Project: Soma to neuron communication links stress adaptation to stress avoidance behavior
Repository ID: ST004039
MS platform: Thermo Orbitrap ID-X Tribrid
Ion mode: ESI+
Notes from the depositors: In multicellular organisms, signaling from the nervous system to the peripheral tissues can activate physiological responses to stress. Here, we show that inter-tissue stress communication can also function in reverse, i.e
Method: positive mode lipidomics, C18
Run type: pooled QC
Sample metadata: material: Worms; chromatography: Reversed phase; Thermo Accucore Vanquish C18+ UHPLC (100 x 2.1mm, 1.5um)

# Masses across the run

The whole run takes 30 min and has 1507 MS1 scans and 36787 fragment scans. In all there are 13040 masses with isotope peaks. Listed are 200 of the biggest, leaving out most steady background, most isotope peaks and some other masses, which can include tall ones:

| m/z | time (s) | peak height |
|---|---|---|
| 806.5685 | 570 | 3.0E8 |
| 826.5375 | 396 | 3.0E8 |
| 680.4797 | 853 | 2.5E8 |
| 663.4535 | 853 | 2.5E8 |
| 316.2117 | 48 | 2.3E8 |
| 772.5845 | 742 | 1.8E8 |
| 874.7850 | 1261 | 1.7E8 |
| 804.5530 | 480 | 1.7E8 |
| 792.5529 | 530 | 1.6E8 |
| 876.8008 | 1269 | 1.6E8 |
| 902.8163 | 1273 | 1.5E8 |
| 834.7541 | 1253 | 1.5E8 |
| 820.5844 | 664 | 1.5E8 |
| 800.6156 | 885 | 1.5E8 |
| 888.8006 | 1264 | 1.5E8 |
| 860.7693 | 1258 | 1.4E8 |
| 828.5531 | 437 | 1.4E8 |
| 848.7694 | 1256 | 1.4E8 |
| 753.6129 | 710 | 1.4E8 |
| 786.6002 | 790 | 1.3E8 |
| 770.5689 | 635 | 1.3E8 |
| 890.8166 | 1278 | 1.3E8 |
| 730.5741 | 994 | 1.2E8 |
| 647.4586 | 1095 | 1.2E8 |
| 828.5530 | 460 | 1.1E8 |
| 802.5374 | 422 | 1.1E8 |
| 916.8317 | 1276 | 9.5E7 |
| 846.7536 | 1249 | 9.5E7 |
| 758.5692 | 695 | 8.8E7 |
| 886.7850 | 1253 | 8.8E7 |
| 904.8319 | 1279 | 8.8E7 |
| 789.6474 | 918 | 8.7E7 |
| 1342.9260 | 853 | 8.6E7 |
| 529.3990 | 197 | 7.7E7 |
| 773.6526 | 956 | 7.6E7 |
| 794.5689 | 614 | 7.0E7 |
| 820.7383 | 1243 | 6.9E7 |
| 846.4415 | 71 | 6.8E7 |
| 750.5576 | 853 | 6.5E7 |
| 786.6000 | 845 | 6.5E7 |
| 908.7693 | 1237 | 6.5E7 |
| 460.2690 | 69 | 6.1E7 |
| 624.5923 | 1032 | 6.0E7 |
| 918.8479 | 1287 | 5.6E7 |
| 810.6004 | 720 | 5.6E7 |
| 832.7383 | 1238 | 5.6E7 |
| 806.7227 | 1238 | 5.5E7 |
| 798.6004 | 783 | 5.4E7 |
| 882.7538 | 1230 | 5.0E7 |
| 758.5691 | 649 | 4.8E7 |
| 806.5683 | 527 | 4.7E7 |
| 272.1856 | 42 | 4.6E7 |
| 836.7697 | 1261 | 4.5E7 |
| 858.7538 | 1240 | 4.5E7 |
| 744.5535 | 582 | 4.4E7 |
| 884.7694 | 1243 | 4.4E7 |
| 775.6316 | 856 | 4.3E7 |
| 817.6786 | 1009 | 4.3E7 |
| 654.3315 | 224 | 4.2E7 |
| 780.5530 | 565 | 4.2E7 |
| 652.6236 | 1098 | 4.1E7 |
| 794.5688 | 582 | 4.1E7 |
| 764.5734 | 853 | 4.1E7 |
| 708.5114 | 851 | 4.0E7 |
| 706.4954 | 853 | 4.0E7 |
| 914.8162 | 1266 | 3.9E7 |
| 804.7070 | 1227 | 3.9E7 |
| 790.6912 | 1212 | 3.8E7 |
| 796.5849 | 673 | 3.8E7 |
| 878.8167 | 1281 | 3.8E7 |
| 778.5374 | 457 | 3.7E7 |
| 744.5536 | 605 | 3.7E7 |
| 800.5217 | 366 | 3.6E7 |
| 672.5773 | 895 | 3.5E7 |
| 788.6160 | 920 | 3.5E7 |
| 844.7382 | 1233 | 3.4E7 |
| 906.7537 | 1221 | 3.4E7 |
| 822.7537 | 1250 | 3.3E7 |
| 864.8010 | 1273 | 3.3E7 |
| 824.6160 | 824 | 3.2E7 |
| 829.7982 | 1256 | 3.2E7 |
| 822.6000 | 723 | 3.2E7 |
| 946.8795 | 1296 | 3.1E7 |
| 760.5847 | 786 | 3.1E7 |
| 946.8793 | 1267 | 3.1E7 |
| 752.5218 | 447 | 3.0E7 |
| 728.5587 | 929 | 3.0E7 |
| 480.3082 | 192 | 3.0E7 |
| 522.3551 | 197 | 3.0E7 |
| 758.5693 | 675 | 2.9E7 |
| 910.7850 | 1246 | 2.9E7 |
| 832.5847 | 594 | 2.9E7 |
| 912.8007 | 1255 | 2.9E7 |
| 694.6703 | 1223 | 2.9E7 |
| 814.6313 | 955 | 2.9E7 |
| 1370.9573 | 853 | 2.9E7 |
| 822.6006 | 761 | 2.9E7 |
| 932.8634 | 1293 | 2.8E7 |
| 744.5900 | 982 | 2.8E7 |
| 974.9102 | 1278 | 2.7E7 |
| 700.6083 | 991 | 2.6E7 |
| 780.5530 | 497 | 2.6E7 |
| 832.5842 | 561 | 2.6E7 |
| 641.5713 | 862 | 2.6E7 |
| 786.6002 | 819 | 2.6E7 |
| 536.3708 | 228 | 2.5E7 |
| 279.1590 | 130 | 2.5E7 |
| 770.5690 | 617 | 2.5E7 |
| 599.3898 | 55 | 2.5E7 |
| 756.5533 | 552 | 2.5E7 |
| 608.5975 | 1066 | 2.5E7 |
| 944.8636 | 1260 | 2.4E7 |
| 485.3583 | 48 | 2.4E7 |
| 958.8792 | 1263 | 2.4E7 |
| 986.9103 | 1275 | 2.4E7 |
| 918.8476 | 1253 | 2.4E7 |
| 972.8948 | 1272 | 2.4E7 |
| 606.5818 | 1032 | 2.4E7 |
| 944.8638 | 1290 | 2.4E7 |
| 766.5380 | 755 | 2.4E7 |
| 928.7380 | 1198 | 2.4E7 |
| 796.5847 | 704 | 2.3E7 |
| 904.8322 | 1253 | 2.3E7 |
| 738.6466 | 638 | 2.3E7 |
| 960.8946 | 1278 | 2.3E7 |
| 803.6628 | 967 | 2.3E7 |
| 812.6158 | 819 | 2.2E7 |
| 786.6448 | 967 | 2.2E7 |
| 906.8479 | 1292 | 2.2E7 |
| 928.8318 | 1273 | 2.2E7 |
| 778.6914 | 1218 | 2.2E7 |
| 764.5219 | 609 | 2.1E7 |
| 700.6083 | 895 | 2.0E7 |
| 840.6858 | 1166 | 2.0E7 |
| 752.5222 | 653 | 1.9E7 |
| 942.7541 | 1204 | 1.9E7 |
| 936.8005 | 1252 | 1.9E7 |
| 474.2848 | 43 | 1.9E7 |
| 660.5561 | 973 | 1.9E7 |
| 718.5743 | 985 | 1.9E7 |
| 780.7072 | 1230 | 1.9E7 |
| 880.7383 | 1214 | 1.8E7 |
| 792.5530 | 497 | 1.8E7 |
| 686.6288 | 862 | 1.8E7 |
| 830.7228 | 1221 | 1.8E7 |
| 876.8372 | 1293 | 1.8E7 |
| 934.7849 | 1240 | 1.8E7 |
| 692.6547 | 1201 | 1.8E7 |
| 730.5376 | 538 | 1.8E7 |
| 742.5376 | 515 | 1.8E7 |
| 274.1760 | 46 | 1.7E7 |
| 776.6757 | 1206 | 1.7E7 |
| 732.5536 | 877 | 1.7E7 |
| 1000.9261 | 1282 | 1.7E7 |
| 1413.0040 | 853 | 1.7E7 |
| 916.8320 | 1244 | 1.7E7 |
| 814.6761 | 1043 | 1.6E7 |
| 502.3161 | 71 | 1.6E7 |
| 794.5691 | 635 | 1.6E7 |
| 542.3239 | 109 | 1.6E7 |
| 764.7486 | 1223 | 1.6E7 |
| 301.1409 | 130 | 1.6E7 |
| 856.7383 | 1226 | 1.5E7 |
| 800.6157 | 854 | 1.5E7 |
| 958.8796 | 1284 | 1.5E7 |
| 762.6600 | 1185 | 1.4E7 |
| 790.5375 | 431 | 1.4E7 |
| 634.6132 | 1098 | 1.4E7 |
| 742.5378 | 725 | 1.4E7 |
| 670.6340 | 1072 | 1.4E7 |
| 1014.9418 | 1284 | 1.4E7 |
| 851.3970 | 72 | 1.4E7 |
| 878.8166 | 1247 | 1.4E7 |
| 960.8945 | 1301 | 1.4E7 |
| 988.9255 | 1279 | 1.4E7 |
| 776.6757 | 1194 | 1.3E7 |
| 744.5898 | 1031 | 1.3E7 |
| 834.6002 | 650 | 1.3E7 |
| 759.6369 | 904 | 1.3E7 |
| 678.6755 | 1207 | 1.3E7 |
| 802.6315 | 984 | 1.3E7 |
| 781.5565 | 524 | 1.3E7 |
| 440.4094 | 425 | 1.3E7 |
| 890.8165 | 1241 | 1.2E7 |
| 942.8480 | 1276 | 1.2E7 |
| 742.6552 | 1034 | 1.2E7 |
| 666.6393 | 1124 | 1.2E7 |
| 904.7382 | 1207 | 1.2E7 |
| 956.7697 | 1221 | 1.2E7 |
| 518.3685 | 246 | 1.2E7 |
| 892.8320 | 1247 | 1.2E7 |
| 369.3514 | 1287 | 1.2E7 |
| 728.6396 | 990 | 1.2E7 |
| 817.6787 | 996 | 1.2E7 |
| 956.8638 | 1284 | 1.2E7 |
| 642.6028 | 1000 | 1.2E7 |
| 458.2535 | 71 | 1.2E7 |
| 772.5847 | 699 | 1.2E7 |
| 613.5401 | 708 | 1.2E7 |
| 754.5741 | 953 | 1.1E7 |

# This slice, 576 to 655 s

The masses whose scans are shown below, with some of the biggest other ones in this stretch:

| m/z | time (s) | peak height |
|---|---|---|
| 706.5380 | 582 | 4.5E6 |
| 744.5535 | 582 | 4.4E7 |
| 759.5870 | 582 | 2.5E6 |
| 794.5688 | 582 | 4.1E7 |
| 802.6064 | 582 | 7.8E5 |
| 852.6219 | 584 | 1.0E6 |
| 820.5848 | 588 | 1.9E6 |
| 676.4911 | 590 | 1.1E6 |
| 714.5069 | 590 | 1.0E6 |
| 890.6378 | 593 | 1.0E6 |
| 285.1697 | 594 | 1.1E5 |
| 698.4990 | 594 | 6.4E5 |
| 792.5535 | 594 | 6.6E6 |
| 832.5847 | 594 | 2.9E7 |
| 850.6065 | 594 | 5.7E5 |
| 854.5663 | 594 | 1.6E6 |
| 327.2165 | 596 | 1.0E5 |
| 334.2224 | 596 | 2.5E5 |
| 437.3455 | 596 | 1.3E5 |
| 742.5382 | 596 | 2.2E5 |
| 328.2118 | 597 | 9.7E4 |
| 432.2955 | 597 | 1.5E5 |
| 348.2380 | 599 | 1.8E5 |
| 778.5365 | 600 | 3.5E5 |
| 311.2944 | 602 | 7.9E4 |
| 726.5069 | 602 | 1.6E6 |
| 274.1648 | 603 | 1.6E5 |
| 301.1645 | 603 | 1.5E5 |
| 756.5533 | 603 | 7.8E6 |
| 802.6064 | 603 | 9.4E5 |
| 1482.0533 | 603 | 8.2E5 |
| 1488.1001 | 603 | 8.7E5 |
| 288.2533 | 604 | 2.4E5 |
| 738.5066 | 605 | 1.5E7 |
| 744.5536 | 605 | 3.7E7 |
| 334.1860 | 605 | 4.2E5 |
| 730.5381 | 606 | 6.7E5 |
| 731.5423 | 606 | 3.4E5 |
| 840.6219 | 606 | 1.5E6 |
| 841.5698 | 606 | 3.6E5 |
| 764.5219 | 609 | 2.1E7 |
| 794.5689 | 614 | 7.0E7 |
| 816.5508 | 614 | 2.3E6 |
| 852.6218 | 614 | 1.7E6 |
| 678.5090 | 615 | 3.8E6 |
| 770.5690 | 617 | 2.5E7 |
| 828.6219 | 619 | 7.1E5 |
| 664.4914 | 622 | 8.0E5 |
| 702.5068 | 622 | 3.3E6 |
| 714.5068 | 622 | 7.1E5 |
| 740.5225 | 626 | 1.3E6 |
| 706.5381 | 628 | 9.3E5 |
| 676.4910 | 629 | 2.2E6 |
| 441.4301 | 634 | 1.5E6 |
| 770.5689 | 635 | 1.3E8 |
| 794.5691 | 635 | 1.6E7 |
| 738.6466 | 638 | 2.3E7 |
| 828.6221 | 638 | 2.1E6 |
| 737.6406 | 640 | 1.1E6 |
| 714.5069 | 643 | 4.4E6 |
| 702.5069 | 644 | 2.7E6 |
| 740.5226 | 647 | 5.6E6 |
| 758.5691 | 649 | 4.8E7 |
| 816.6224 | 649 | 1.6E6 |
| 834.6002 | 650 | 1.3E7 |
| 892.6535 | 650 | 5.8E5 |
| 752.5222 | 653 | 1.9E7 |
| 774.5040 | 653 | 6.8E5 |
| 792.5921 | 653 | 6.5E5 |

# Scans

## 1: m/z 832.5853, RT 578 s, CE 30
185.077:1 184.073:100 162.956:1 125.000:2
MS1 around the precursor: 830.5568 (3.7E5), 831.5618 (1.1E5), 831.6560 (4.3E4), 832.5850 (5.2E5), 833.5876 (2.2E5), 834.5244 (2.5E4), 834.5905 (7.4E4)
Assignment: Ion C48H83NO8P+, likely [M+H]+ of C48H82NO8P; structure open. Confidence 0.99. Class: Glycerophospholipids.
Fragment ions:
- 184.073 = C5H15NO4P+

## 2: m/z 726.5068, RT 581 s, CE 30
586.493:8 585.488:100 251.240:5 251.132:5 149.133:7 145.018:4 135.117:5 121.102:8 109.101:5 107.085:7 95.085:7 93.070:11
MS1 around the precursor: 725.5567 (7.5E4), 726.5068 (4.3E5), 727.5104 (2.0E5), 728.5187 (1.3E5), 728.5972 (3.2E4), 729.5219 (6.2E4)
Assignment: Lipid: PE 35:4 (C40H72NO8P, [M+H]+). Sum composition; the individual chains are not resolved.
Fragment ions:
- 93.070 = C7H9+
- 95.085 = C7H11+
- 107.085 = C8H11+
- 109.101 = C8H13+
- 121.102 = C9H13+
- 135.117 = C10H15+
- 149.133 = C11H17+
- 585.488 = C38H65O4+

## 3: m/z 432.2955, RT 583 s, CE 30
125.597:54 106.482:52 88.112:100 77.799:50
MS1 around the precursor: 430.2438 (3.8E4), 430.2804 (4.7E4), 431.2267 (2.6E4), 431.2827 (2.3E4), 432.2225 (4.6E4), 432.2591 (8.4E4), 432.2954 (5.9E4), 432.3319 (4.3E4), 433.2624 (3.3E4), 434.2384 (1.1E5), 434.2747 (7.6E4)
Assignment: Ion formula probably C22H42NO7+. A better scan would help confirm this. Much of the strong signal is not assigned to this ion. The spectrum may be mixed.

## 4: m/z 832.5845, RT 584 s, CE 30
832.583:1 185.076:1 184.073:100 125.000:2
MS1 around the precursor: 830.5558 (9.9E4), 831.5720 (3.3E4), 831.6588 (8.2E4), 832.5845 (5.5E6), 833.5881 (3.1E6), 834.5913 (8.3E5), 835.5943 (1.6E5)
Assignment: Ion C48H83NO8P+, likely [M+H]+ of C48H82NO8P; structure open. Confidence 0.99.
Fragment ions:
- 184.073 = C5H15NO4P+
- 832.583 = C48H83NO8P+ precursor

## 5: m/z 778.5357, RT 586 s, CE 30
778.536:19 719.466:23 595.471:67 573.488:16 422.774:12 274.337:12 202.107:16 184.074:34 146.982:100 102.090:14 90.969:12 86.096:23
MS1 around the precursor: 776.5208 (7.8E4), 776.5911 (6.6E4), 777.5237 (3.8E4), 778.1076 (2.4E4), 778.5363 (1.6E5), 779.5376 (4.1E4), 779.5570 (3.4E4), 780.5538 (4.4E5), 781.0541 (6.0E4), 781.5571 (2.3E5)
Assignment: Ion C42H78NNaO8P+, likely [M+Na]+ of C42H78NO8P; structure open. Confidence 0.93. Class: Glycerophospholipids.
Fragment ions:
- 86.096 = C5H12N+
- 102.090 = C5H12NO+
- 146.982 = C2H5NaO4P+
- 202.107 = C9H16NO4+
- 573.488 = C37H65O4+
- 595.471 = C39H63O4+
- 778.536 = C42H78NNaO8P+ precursor

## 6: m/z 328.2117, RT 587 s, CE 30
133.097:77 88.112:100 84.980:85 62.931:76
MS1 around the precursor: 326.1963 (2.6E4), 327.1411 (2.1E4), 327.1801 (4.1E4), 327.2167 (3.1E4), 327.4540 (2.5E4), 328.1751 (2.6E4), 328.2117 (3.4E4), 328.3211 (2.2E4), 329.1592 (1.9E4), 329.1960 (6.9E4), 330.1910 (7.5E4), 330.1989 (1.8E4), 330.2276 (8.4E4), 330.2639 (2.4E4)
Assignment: Ion formula probably C17H30NO5+. Much of the strong signal is not assigned to this ion. The spectrum may be mixed.

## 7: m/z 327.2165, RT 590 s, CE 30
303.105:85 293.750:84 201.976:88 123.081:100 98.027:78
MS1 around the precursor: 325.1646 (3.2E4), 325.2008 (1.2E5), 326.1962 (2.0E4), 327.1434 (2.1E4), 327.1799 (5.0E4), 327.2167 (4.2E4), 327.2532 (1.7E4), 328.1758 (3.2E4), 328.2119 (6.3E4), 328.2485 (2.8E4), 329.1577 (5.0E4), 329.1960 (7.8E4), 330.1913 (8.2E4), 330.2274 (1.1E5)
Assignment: Ion formula probably C18H31O5+. Another ion of the same compound would help confirm this. Much of the strong signal is not assigned to this ion. The spectrum may be mixed.

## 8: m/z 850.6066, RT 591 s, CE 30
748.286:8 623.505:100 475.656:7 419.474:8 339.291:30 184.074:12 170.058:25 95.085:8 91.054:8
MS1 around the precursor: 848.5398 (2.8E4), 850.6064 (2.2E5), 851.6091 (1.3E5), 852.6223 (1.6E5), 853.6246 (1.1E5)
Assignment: By mass alone: 95.085 C7H11+, 91.054 C7H7+.

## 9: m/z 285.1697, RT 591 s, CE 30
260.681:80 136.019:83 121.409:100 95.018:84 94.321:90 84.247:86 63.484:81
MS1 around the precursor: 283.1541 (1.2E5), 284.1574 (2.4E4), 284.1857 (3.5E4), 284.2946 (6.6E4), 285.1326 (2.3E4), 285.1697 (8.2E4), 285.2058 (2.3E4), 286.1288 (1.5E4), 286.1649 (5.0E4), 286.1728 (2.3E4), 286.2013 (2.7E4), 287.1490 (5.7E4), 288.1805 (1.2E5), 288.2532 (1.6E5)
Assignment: Ion formula probably C15H25O5+. Another ion of the same compound would help confirm this. Much of the strong signal is not assigned to this ion.

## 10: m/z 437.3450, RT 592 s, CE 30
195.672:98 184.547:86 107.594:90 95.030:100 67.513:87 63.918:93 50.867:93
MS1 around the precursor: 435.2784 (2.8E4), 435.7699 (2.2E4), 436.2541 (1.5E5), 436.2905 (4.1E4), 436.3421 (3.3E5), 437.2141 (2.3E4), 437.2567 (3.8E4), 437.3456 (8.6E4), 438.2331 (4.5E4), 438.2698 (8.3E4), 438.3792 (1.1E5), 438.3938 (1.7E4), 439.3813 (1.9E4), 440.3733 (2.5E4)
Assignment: Ion formula probably C26H46NO4+. The selected precursor is its M+1 isotope peak.

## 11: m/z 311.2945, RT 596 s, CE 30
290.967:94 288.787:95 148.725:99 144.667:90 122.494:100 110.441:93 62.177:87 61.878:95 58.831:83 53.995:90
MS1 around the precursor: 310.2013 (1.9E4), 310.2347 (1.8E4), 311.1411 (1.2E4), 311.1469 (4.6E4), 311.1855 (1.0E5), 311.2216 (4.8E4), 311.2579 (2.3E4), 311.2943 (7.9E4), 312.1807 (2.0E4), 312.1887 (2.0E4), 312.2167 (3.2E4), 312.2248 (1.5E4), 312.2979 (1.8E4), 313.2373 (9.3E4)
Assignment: Ion formula probably C20H39O2+. May be an in-source fragment. Much of the strong signal is not assigned to this ion. The spectrum may be mixed.

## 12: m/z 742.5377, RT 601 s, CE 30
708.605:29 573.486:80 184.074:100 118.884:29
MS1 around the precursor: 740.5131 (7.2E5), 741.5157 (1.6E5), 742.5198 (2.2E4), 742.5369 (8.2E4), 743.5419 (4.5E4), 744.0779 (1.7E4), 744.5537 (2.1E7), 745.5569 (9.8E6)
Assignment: Ion formula C41H77NO8P+; adduct and structure open. A better scan would help confirm this.

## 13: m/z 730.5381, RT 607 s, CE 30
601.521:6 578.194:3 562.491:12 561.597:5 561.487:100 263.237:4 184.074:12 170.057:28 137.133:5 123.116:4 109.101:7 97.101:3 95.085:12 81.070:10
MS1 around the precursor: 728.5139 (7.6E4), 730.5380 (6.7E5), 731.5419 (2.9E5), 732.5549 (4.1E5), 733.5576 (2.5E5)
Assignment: Ion C40H77NO8P+, likely [M+H]+ of C40H76NO8P; structure open. Confidence 0.99. Class: Glycerophospholipids.
Fragment ions:
- 81.070 = C6H9+
- 95.085 = C7H11+
- 109.101 = C8H13+
- 137.133 = C10H17+
- 170.057 = C4H13NO4P+
- 184.074 = C5H15NO4P+
- 263.237 = C18H31O+
- 561.487 = C36H65O4+
- 561.597 = C39H77O+
Chance of each structure for C40H76NO8P [M+H]+:
- 0.29 PE-NMe2(18:2(9Z,12Z)/15:0), CCCCCC=CCC=CCCCCCCCC(=O)OCC(COP(=O)(O)OCCN(C)C)OC(=O)CCCCCCCCCCCCCC
- 0.27 PE-NMe2(15:0/18:2(9Z,12Z)), CCCCCC=CCC=CCCCCCCCC(=O)OC(COC(=O)CCCCCCCCCCCCCC)COP(=O)(O)OCCN(C)C
- 0.44 not listed

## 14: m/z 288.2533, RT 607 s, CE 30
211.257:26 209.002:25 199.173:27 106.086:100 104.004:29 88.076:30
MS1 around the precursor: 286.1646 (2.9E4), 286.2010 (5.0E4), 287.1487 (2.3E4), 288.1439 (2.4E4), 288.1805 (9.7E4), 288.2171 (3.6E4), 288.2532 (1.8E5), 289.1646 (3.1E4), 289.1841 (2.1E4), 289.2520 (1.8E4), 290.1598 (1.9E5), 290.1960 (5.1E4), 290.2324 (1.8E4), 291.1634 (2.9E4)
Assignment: Tentatively Lauryl diethanolamide, CCCCCCCCCCCC(=O)N(CCO)CCO or a related isomer (C16H33NO3, [M+H]+). Confidence 0.54.
Fragment ions:
- 88.076 = C4H10NO+
- 106.086 = C4H12NO2+

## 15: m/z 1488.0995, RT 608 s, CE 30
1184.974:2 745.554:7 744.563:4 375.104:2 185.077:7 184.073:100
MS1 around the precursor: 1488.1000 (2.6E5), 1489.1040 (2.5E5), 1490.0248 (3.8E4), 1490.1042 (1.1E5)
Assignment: Ion formula probably C82H157N2O16P2+.
Fragment ions:
- 184.073 = C5H15NO4P+

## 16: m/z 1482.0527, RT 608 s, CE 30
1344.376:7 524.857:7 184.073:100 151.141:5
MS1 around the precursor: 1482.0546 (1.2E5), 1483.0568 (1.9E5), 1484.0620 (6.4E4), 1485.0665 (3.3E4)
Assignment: Ion formula probably C80H152N2NaO16P2+.

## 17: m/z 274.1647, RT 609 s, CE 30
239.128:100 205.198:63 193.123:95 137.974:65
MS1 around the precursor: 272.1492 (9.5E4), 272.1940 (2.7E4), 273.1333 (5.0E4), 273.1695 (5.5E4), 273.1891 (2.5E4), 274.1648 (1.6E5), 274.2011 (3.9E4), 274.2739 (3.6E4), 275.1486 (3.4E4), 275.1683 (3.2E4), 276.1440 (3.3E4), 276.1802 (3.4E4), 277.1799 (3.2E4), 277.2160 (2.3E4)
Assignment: Ion formula probably C13H24NO5+. A better scan would help confirm this. Confidence 0.89.
Fragment ions:
- 193.123 = C12H17O2+
- 239.128 = C13H19O4+

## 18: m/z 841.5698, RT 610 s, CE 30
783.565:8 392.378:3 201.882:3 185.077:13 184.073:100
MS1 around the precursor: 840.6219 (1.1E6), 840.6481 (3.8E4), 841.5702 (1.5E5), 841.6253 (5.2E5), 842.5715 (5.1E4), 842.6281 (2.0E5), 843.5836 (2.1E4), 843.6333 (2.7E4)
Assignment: Ion formula probably C45H82N2O10P+. The spectrum may be mixed.
Fragment ions:
- 184.073 = C5H15NO4P+
- 783.565 = C43H80N2O8P+

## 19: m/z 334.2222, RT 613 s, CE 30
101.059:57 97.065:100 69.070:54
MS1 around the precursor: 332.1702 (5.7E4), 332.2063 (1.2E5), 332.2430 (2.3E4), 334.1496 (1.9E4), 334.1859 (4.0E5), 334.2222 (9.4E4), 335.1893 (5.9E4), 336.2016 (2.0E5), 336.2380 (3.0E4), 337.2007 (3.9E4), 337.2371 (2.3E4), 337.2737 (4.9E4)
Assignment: Ion formula probably C16H32NO6+. Confidence 0.87. The spectrum may be mixed.
Fragment ions:
- 69.070 = C5H9+
- 97.065 = C6H9O+
- 101.059 = C5H9O2+

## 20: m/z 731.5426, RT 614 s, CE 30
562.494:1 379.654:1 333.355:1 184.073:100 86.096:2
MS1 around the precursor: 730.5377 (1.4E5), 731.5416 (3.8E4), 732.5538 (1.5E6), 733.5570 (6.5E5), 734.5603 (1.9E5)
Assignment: A weak lead: PC 32:2, C40H76NO8P, [M+H]+. The selected precursor is its M+1 isotope peak. Confidence 0.65.

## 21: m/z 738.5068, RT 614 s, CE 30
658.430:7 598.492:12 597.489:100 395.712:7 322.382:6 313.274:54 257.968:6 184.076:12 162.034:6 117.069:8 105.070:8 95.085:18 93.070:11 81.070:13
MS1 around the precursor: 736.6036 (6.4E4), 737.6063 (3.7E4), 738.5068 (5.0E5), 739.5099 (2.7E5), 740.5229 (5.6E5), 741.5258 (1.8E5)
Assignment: Ion formula C41H73NO8P+; adduct and structure open.

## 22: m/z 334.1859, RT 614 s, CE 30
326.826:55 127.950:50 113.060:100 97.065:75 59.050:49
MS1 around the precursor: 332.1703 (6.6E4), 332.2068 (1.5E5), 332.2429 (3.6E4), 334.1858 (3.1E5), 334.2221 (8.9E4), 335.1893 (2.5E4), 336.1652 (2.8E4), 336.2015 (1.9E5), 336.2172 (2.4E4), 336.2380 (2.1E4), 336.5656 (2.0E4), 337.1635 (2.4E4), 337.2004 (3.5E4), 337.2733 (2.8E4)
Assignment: Ion formula C15H28NO7+; adduct and structure open. A better scan would help confirm this. Confidence 0.93.
Fragment ions:
- 59.050 = C3H7O+
- 97.065 = C6H9O+
- 113.060 = C6H9O2+

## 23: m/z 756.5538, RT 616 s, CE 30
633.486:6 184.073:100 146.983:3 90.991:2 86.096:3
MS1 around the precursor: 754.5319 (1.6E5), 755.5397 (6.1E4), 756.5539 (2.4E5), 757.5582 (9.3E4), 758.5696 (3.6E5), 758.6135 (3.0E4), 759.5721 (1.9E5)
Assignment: Ion C42H79NO8P+, likely [M+H]+ of C42H78NO8P; structure open. Confidence 0.89. Class: Glycerophospholipids.
Fragment ions:
- 184.073 = C5H15NO4P+

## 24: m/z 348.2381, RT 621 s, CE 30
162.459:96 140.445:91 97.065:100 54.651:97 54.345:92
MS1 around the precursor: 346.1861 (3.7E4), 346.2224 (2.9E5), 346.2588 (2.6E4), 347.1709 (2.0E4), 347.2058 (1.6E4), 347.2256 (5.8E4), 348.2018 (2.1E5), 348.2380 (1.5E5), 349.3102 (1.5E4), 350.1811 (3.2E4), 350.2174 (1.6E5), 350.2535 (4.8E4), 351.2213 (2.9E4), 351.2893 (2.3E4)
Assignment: Ion formula probably C17H34NO6+. Another ion of the same compound would help confirm this. Much of the strong signal is not assigned to this ion. The spectrum may be mixed.

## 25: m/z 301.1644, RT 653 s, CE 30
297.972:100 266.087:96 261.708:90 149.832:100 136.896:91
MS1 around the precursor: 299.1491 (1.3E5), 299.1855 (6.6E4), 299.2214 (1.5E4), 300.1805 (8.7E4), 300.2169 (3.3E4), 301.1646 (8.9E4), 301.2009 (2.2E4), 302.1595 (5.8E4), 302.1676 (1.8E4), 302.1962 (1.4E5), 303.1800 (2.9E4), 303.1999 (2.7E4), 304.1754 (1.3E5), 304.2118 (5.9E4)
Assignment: Ion formula probably C15H25O6+. Another ion of the same compound would help confirm this. Much of the strong signal is not assigned to this ion.

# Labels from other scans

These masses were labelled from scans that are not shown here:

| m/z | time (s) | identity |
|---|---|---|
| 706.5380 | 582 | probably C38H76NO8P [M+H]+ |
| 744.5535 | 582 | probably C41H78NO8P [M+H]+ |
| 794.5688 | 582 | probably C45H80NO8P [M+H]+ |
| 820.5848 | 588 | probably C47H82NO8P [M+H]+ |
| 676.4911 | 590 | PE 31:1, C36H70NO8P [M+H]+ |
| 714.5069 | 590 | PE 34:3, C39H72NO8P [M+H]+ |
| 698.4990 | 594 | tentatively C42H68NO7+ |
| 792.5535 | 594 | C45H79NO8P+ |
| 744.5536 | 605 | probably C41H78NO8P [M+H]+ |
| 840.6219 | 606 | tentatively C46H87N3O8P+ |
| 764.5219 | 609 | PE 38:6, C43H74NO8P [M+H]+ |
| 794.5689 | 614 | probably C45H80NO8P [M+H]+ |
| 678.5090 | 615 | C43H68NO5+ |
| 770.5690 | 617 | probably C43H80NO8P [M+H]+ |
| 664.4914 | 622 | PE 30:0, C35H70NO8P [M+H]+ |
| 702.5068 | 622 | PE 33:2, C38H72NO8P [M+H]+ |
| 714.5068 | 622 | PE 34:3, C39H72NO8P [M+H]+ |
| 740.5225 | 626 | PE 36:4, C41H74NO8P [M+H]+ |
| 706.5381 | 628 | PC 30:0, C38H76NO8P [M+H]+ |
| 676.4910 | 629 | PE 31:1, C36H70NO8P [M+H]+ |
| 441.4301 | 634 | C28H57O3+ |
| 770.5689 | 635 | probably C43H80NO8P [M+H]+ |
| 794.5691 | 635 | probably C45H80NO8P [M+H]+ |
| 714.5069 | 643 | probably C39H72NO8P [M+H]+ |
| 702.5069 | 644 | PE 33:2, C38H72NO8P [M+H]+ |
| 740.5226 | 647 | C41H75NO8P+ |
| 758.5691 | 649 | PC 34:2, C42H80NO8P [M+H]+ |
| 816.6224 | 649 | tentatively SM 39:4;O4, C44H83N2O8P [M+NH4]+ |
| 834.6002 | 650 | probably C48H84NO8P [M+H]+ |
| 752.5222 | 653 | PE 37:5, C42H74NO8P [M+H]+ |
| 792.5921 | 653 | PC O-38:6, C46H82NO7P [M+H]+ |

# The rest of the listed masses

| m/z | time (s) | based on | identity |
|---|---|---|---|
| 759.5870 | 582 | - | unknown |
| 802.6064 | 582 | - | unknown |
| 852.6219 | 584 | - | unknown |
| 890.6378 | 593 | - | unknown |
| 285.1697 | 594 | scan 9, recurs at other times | tentatively C15H25O5+ (the spectrum may be mixed) (perhaps background, or a peak's tail) |
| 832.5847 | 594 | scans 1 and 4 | probably C48H82NO8P [M+H]+ |
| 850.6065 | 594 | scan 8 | unknown |
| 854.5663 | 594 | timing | probably [M+Na]+ of the molecule that gives 832.5847 (C48H82NO8P) |
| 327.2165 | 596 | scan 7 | tentatively C18H31O5+ (the spectrum may be mixed) |
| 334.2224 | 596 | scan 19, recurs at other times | tentatively C16H32NO6+ (the spectrum may be mixed) (perhaps background, or a peak's tail) |
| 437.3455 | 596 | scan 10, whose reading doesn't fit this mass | unknown |
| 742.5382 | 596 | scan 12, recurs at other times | probably C41H77NO8P+ (perhaps background, or a peak's tail) |
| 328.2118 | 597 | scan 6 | tentatively C17H30NO5+ (the spectrum may be mixed) |
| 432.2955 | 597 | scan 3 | tentatively C22H42NO7+ (the spectrum may be mixed) |
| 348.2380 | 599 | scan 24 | tentatively C17H34NO6+ (the spectrum may be mixed) |
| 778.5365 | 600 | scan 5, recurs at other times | probably C42H78NO8P [M+Na]+ (perhaps background, or a peak's tail) |
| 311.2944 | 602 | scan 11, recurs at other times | tentatively C20H39O2+ (the spectrum may be mixed) (perhaps background, or a peak's tail) |
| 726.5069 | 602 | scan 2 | PE 35:4, C40H72NO8P [M+H]+ |
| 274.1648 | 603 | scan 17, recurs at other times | tentatively C13H24NO5+ (perhaps background, or a peak's tail) |
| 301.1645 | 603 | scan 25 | tentatively C15H25O6+ (the spectrum may be mixed) |
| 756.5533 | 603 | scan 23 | probably C42H78NO8P [M+H]+ |
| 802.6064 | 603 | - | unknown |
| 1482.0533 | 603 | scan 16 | tentatively C80H152N2NaO16P2+ |
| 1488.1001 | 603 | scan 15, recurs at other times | tentatively C82H157N2O16P2+ (perhaps background, or a peak's tail) |
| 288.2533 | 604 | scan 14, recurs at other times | tentatively Lauryl diethanolamide or an isomer, C16H33NO3 [M+H]+, usually a lab contaminant (perhaps background, or a peak's tail) |
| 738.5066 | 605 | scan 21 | probably C41H73NO8P+ |
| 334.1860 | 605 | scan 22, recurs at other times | probably C15H28NO7+ (perhaps background, or a peak's tail) |
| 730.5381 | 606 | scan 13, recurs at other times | probably C40H76NO8P [M+H]+ (perhaps background, or a peak's tail) |
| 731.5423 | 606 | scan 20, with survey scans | probably an isotope peak of 730.5381 |
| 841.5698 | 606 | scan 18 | tentatively C45H82N2O10P+ (the spectrum may be mixed) |
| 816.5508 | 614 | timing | probably [M+Na]+ of the molecule that gives 794.5689 (C45H80NO8P) |
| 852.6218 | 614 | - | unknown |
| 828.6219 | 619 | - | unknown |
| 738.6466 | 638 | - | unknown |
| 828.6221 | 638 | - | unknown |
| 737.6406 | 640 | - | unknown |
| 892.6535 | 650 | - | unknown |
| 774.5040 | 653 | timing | probably [M+Na]+ of the molecule that gives 752.5222 (PE 37:5) |

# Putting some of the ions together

- At 594 s, 2 masses probably come from one molecule, C48H82NO8P: 832.5847 [M+H]+ and 854.5663 [M+Na]+.
- At 614 s, 2 masses probably come from one molecule, C45H80NO8P: 794.5689 [M+H]+ and 816.5508 [M+Na]+.
- At 653 s, 2 masses probably come from one molecule, PE 37:5 (C42H74NO8P): 752.5222 [M+H]+ and 774.5040 [M+Na]+.